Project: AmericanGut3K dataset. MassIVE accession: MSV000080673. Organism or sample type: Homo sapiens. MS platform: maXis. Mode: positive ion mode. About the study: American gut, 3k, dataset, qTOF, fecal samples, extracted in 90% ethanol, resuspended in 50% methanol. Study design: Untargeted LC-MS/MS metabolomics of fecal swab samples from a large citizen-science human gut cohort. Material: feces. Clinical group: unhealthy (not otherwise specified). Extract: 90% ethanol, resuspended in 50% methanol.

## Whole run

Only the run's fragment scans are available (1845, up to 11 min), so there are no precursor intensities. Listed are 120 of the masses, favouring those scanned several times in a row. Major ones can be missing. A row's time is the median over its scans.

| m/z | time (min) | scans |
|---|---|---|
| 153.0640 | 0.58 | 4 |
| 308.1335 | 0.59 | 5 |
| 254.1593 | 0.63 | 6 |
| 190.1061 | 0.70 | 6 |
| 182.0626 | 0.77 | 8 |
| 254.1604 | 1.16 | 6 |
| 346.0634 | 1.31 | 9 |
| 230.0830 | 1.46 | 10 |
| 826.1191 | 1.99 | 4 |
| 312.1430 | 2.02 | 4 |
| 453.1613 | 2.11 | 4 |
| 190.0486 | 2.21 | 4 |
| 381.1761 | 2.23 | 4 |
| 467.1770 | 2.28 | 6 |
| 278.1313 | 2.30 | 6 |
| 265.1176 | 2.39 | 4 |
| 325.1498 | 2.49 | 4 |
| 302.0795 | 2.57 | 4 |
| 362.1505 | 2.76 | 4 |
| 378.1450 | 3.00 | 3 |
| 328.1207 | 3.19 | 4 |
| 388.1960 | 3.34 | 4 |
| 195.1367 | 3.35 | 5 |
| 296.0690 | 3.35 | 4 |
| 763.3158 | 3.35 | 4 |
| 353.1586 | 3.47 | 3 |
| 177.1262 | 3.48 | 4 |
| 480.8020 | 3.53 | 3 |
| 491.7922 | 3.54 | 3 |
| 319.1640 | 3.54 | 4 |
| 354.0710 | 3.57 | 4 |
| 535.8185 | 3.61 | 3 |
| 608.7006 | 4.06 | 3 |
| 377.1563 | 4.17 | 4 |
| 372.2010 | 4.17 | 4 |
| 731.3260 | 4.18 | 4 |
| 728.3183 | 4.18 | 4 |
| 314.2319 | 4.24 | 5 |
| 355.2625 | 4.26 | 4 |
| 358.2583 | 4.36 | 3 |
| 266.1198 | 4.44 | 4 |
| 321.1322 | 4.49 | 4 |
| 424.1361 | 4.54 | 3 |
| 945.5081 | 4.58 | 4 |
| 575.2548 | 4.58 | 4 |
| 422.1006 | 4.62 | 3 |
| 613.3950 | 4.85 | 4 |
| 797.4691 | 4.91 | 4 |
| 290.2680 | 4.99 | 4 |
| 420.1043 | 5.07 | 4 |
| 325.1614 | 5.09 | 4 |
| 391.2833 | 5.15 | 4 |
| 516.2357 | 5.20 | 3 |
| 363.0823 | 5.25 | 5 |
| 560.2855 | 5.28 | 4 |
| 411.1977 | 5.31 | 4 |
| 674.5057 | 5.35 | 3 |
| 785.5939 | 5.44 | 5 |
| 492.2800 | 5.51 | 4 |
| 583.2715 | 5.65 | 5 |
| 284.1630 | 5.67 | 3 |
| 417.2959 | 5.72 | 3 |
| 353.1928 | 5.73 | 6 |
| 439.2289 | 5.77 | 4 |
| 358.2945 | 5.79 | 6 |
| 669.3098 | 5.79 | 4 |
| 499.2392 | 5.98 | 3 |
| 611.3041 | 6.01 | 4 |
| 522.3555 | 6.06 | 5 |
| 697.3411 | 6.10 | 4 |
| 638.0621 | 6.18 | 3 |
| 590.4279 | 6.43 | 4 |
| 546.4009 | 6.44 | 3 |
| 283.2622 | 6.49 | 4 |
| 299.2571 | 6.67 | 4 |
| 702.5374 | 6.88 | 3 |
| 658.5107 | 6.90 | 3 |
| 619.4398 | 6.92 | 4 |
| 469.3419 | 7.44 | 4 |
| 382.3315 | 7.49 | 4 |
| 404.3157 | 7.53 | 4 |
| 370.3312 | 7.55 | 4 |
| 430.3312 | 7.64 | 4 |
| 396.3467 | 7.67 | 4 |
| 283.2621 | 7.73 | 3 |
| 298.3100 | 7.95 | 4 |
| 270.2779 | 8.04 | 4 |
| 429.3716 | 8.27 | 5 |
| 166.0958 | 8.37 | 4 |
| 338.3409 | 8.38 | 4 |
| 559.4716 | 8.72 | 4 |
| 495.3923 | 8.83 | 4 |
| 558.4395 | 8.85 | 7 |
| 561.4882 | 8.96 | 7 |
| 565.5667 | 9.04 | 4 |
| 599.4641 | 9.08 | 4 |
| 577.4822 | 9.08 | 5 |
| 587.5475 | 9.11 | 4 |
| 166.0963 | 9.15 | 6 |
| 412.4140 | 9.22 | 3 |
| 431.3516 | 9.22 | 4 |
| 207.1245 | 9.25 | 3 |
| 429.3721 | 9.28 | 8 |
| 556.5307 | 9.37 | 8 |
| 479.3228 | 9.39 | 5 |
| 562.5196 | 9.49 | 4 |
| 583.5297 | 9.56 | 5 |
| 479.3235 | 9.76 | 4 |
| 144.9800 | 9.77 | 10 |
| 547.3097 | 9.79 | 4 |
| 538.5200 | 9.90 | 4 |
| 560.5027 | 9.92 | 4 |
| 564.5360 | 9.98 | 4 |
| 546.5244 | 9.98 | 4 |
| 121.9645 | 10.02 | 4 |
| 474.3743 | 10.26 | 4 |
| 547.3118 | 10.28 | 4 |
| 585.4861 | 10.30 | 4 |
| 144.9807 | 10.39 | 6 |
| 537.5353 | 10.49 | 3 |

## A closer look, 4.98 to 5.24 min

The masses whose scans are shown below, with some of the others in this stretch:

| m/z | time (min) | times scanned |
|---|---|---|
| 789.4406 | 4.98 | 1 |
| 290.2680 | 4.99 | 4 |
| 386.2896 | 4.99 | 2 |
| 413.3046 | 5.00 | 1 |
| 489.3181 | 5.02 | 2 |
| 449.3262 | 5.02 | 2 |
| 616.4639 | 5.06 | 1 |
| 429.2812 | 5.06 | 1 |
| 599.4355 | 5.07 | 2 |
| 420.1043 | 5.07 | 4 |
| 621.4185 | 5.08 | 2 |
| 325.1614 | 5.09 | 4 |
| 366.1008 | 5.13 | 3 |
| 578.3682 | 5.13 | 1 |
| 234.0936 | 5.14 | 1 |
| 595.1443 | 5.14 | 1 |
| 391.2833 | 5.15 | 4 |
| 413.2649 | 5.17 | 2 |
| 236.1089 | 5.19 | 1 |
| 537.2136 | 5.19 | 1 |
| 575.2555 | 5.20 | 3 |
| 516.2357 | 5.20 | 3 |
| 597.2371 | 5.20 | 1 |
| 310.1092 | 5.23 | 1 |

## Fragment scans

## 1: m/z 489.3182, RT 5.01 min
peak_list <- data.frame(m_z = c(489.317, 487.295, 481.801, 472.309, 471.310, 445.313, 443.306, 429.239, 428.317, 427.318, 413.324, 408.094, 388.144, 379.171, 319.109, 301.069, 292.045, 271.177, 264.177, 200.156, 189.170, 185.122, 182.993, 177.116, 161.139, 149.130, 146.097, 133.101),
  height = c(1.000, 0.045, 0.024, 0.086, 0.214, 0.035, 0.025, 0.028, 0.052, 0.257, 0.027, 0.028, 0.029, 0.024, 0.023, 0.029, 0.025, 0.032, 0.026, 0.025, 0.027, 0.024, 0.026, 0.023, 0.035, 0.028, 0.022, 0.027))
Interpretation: Tentative composition C29H45O6+. This scan alone may not settle the call. Confidence 0.85.

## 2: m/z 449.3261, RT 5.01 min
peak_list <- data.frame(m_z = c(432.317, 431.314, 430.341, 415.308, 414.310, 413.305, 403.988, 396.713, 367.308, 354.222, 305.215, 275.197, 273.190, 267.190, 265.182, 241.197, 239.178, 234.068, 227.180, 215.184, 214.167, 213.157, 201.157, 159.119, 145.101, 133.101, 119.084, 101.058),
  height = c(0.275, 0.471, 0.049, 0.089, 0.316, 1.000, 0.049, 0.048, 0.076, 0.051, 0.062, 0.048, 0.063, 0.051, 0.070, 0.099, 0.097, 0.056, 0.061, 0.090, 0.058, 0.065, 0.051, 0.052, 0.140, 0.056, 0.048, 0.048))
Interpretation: Composition C27H45O5+; not identified further. Confidence 0.95. Class: Steroids and steroid derivatives.

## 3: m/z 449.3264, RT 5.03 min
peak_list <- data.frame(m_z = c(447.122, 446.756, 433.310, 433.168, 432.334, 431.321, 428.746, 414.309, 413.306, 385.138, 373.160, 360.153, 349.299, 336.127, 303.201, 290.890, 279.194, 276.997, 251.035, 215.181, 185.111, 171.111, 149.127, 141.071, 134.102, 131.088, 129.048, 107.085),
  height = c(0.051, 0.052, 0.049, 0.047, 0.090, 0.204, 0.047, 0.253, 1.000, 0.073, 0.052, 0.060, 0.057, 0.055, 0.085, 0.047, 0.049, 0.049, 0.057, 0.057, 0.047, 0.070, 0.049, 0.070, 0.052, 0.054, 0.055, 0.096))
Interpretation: Tentative composition C27H45O5+.

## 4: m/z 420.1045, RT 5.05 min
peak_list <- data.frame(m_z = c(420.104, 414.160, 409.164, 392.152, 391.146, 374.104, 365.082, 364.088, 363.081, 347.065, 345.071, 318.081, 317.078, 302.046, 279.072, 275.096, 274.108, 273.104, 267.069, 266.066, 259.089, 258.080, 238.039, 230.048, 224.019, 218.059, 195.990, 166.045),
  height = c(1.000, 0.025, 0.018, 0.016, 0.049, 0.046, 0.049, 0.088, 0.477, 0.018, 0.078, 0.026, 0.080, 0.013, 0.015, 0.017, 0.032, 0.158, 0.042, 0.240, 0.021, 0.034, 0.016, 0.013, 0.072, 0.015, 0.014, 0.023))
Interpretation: Probably not a sample metabolite as such: iron adduct ion, FeC16H28O9+. Confidence 0.66.

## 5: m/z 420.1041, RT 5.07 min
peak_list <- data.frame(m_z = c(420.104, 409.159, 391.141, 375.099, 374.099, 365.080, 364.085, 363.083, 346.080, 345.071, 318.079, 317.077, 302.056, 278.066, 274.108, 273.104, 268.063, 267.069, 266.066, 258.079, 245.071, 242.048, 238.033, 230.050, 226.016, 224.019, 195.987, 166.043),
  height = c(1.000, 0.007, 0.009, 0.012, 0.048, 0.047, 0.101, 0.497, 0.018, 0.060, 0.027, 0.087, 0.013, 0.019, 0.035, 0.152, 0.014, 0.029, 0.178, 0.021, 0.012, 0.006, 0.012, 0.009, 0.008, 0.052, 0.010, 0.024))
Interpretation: Probably not a sample metabolite as such: iron adduct ion, FeC16H28O9+. Confidence 0.66.

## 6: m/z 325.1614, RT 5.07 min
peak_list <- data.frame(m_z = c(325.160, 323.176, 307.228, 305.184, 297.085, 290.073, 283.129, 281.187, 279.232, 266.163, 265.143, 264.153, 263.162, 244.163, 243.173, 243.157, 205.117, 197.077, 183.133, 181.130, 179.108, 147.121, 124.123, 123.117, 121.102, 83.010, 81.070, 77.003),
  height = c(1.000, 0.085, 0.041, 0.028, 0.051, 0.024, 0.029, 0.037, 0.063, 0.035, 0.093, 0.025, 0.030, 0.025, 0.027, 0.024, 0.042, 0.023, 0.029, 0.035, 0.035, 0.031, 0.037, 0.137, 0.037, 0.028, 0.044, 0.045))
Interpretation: Tentative composition C15H26NaO6+. This scan alone may not settle the call.

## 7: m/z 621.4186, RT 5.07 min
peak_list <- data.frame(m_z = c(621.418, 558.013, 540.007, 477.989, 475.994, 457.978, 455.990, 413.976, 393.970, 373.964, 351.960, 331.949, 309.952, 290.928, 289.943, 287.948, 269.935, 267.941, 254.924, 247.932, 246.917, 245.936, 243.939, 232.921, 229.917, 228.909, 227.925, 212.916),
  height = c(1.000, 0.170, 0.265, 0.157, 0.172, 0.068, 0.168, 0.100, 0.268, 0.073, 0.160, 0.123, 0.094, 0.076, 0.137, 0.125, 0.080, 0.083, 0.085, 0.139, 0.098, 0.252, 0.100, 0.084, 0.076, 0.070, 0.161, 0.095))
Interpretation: Tentative composition C30H62NaO11+. Another ion of the same compound would help confirm this. Much of the strong signal is not assigned to this ion.

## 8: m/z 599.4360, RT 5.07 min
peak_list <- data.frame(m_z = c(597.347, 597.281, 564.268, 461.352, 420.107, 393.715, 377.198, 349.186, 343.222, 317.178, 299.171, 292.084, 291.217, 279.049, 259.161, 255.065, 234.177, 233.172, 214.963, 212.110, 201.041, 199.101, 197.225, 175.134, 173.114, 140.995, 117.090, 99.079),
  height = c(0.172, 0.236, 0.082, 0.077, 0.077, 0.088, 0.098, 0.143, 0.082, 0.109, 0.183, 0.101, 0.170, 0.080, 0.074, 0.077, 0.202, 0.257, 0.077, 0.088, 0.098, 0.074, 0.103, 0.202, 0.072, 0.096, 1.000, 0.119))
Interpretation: [M+H]+ of C30H62O11; best candidate, uncertain: PPG (10), CC(O)COC(C)COC(C)COC(C)COC(C)COC(C)COC(C)COC(C)COC(C)COC(C)CO. Confidence 0.51. Class: Organooxygen compounds.
Chance of each structure for C30H62O11 [M+H]+:
PPG (10), CC(O)COC(C)COC(C)COC(C)COC(C)COC(C)COC(C)COC(C)COC(C)COC(C)CO (51%)
CC(O)COC(C)COC(C)COC(C)COC(C)COCC(C)OCC(C)OCC(C)OCC(C)OCC(C)O (16%)
not listed (33%)

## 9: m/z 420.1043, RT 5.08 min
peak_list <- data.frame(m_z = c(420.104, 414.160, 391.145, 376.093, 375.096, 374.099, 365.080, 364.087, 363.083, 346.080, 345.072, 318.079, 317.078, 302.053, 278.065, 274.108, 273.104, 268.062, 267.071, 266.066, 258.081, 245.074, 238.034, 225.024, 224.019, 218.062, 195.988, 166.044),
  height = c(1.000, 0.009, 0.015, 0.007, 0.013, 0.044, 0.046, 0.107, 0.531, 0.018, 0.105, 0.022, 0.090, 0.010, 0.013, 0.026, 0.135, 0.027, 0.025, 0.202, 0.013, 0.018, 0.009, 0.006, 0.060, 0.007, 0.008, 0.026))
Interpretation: Probably not a sample metabolite as such: iron adduct ion, FeC16H28O9+. Confidence 0.66.

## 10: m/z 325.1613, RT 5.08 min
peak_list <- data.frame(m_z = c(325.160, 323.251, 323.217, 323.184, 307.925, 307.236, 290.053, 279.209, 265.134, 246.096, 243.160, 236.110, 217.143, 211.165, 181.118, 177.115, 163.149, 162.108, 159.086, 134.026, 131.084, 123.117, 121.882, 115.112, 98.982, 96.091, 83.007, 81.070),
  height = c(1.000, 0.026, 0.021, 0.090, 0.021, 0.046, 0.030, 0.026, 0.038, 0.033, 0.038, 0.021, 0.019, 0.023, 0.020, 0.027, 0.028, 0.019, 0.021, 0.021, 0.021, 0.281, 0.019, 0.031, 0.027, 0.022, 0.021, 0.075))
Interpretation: Tentative composition C15H26NaO6+. This scan alone may not settle the call. Confidence 0.80.

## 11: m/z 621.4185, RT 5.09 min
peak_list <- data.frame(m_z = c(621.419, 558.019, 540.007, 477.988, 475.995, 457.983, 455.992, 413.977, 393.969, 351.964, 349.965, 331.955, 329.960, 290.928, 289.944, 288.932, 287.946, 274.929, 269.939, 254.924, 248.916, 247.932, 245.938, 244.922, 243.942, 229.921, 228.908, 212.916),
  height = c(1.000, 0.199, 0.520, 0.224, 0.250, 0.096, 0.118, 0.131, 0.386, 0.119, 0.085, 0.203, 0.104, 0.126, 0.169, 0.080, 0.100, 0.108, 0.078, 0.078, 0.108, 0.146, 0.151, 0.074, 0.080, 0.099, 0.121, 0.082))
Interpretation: Elutes with scan 8, and the two masses fit one molecule, C30H62O11, as [M+H]+ there and [M+Na]+ here. So this ion is probably C30H62NaO11+.

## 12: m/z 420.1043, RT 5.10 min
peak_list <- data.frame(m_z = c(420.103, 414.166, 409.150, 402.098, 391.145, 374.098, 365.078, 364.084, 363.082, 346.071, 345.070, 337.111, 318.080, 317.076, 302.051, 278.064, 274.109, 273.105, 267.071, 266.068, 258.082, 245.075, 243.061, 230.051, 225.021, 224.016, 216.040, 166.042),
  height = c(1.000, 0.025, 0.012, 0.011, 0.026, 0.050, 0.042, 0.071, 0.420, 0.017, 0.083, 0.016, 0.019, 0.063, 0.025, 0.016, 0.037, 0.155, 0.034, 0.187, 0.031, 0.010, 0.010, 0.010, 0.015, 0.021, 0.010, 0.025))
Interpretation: Probably not a sample metabolite as such: iron adduct ion, FeC16H28O9+. Confidence 0.66.

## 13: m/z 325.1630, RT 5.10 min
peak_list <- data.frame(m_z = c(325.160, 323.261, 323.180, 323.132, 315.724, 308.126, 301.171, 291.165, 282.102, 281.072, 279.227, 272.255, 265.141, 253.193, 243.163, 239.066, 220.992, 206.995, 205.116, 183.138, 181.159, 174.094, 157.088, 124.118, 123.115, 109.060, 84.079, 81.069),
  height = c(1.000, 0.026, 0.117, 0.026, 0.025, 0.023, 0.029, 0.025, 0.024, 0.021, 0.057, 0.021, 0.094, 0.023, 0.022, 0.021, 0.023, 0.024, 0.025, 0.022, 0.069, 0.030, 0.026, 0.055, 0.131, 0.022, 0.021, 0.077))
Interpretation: Losses from the precursor: C2H4O2 to 265.141. Small ions: 84.079 C5H10N+. Possible markers: 84.079 (lysine or pipecolate immonium).

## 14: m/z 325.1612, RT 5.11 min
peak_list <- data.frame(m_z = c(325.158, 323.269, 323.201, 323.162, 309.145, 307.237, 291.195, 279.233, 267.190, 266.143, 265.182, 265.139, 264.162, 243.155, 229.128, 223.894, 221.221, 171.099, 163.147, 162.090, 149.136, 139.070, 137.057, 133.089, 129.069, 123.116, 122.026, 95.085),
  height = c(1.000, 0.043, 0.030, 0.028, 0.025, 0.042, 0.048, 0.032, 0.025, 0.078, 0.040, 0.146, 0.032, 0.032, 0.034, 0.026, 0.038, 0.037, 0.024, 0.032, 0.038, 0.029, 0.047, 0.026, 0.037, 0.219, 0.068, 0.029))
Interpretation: Tentative composition C15H26NaO6+.

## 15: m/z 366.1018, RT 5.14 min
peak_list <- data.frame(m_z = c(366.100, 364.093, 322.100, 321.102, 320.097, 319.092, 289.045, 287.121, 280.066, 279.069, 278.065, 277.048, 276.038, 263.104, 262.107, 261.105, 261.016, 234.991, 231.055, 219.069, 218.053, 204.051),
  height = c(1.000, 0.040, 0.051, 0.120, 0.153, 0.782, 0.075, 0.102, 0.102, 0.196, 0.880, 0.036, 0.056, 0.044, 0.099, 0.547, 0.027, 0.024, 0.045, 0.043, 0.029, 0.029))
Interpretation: Not annotated.

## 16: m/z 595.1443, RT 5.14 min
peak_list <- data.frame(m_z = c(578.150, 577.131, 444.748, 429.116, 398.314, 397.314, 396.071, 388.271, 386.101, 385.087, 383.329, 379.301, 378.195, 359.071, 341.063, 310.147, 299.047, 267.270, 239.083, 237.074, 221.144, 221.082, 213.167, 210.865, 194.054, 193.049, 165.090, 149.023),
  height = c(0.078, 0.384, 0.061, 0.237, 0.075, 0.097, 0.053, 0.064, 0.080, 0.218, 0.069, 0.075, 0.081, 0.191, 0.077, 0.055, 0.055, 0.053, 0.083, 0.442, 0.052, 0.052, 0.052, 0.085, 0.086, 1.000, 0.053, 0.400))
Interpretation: Likely formula C30H26O13 ([M+H]+, ion C30H27O13+). Confidence 0.73.
Chance of each structure for C30H26O13 [M+H]+:
O=C(O)c1ccc(C(=O)OCCOC(=O)c2ccc(C(=O)OCCOC(=O)c3ccc(C(=O)OCCO)cc3)cc2)cc1 (39%)
O=C(O)c1ccc(C(=O)OCCOCCOCCOC(=O)c2ccc(C(=O)OC(=O)c3cccc(C(=O)O)c3)cc2)cc1 (5%)
not listed (56%)

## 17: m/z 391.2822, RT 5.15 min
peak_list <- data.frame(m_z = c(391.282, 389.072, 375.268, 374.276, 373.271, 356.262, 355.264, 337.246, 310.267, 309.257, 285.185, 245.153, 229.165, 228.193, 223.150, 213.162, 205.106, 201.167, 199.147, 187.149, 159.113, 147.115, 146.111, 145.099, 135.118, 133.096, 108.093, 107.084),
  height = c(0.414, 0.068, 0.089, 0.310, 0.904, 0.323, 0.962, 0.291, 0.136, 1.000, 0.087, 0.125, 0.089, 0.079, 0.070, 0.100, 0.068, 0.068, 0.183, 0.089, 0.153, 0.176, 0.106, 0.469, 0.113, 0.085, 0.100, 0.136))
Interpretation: [M+H]+ of C24H38O4; best candidate, uncertain: 12-Ketolithocholic acid, CC(CCC(=O)O)C1CCC2C3CCC4CC(O)CCC4(C)C3CC(=O)C12C. Confidence 0.57. Class: Steroids and steroid derivatives.
Chance of each structure for C24H38O4 [M+H]+:
12-Ketolithocholic acid, CC(CCC(=O)O)C1CCC2C3CCC4CC(O)CCC4(C)C3CC(=O)C12C (57%)
CC(CCC(=O)O)C1CCC2C3CCC4CCCCC4(C)C3C(=O)C(O)C12C (7%)
3beta-Hydroxy-11-oxo-5beta-cholan-24-oic Acid, CC(CCC(=O)O)C1CCC2C3CCC4CC(O)CCC4(C)C3C(=O)CC12C (4%)
3a,7k-chenodeoxy-cholic-acid, CC(CCC(=O)O)C1CCC2C3C(=O)CC4CC(O)CCC4(C)C3CCC12C (4%)
7beta-Hydroxy-12-oxo-5beta-cholan-24-oic Acid, CC(CCC(=O)O)C1CCC2C3C(O)CC4CCCCC4(C)C3CC(=O)C12C (4%)
not listed (24%)

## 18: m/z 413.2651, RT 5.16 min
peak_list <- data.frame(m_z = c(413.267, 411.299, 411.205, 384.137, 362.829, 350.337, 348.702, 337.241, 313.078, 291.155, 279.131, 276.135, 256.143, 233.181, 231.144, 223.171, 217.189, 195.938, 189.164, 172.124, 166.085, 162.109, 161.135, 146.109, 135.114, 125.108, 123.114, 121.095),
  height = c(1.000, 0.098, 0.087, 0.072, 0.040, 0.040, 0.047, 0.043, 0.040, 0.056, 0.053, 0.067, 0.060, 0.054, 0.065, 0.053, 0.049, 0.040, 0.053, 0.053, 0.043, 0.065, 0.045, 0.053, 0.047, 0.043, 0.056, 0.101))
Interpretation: Comes out with scan 17, and together they fit one molecule, C24H38O4, as [M+H]+ there and [M+Na]+ here. The ion is then C24H38NaO4+.

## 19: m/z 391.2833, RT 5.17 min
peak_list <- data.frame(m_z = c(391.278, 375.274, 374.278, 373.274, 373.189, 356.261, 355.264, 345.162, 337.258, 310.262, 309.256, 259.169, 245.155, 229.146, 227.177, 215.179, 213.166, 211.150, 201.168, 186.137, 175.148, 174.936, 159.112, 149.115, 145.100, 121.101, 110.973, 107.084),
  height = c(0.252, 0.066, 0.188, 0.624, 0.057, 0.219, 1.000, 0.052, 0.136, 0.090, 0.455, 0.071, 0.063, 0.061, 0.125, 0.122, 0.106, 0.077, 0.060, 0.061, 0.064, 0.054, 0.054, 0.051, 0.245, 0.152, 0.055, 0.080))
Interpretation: [M+H]+ of C24H38O4; best candidate, uncertain: 12-Ketolithocholic acid, CC(CCC(=O)O)C1CCC2C3CCC4CC(O)CCC4(C)C3CC(=O)C12C. Confidence 0.57. Class: Steroids and steroid derivatives.
Chance of each structure for C24H38O4 [M+H]+:
12-Ketolithocholic acid, CC(CCC(=O)O)C1CCC2C3CCC4CC(O)CCC4(C)C3CC(=O)C12C (57%)
CC(CCC(=O)O)C1CCC2C3CCC4CCCCC4(C)C3C(=O)C(O)C12C (7%)
3beta-Hydroxy-11-oxo-5beta-cholan-24-oic Acid, CC(CCC(=O)O)C1CCC2C3CCC4CC(O)CCC4(C)C3C(=O)CC12C (4%)
3a,7k-chenodeoxy-cholic-acid, CC(CCC(=O)O)C1CCC2C3C(=O)CC4CC(O)CCC4(C)C3CCC12C (4%)
7beta-Hydroxy-12-oxo-5beta-cholan-24-oic Acid, CC(CCC(=O)O)C1CCC2C3C(O)CC4CCCCC4(C)C3CC(=O)C12C (4%)
not listed (24%)

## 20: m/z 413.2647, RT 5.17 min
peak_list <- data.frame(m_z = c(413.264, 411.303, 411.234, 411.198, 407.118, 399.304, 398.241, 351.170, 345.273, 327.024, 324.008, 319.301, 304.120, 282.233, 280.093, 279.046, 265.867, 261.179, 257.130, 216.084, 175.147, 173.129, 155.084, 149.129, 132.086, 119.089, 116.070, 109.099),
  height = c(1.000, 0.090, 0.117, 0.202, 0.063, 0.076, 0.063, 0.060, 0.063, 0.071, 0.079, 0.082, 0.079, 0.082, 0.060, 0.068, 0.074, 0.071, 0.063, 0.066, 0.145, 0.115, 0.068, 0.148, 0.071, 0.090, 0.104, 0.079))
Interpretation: Elutes with scan 17, and the two masses fit one molecule, C24H38O4, as [M+H]+ there and [M+Na]+ here. The ion is then C24H38NaO4+.

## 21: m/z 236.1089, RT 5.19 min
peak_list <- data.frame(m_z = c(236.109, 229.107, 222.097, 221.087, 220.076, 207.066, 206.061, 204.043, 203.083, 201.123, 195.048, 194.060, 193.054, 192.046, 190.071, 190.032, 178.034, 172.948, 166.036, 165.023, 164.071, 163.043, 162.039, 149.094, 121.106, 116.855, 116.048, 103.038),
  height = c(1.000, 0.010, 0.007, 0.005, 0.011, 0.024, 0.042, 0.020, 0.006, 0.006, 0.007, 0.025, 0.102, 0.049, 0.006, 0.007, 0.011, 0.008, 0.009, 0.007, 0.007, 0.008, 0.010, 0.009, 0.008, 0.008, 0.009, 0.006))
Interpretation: Likely formula C13H17NOS ([M+H]+, ion C13H18NOS+). Confidence 0.93.

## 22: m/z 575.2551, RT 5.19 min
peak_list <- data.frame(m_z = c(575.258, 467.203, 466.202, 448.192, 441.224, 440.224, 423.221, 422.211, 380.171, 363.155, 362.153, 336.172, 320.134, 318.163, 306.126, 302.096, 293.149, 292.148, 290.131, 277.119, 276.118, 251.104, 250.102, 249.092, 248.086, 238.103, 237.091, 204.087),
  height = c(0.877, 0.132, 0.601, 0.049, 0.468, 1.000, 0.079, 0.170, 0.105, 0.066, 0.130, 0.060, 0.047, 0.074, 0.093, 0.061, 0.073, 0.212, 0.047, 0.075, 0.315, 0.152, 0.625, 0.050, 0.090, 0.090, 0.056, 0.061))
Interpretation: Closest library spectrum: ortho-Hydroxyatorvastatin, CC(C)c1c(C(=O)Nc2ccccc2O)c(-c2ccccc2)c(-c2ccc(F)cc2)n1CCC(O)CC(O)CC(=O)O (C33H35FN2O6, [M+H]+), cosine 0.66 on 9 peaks; too weak to name it.

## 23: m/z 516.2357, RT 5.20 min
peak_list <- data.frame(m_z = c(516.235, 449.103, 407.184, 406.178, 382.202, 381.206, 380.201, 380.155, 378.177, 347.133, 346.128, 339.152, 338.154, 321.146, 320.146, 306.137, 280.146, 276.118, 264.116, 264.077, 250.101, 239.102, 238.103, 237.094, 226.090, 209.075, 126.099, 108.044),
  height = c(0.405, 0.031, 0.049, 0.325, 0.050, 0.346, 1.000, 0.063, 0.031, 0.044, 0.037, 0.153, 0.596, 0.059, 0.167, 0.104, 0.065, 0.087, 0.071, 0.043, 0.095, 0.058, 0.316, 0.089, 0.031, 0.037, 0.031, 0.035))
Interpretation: Formula candidates: C24H39NO9P+ 0.13.

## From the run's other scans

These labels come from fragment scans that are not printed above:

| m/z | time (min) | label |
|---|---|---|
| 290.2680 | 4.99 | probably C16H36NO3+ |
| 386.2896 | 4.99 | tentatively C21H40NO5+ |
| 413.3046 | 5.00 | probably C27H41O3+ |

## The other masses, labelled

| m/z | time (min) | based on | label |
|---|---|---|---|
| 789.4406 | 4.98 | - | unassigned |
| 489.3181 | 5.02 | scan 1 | tentatively C29H45O6+ |
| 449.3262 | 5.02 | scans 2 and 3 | C27H45O5+ |
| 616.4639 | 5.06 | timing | probably [M+NH4]+ of the molecule that gives 599.4355 (tentatively PPG (10)), usually a lab contaminant |
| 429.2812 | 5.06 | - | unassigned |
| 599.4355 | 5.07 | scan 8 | tentatively PPG (10), C30H62O11 [M+H]+, usually a lab contaminant |
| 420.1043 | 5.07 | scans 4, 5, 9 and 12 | probably an iron adduct ion |
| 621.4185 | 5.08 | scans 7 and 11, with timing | probably [M+Na]+ of the molecule that gives 599.4355 (tentatively PPG (10)), usually a lab contaminant |
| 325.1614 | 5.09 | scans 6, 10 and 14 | tentatively C15H26NaO6+ |
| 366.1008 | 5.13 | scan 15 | unassigned |
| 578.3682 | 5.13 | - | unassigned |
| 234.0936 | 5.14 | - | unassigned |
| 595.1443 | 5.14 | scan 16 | probably C30H26O13 [M+H]+ |
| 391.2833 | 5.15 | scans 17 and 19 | tentatively 12-Ketolithocholic acid, C24H38O4 [M+H]+ |
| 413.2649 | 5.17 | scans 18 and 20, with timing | probably [M+Na]+ of the molecule that gives 391.2833 (tentatively 12-Ketolithocholic acid) |
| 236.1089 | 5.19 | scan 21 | probably C13H17NOS [M+H]+ |
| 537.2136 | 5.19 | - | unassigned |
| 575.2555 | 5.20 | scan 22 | unassigned |
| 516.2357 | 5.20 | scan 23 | unassigned |
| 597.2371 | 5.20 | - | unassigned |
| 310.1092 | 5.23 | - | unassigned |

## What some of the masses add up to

- At 5.07 min, 3 masses probably come from one molecule, tentatively PPG (10) (C30H62O11), usually a lab contaminant: 599.4355 [M+H]+, 621.4185 [M+Na]+ and 616.4639 [M+NH4]+.
- At 5.15 min, 2 masses probably come from one molecule, tentatively 12-Ketolithocholic acid (C24H38O4): 391.2833 [M+H]+ and 413.2649 [M+Na]+.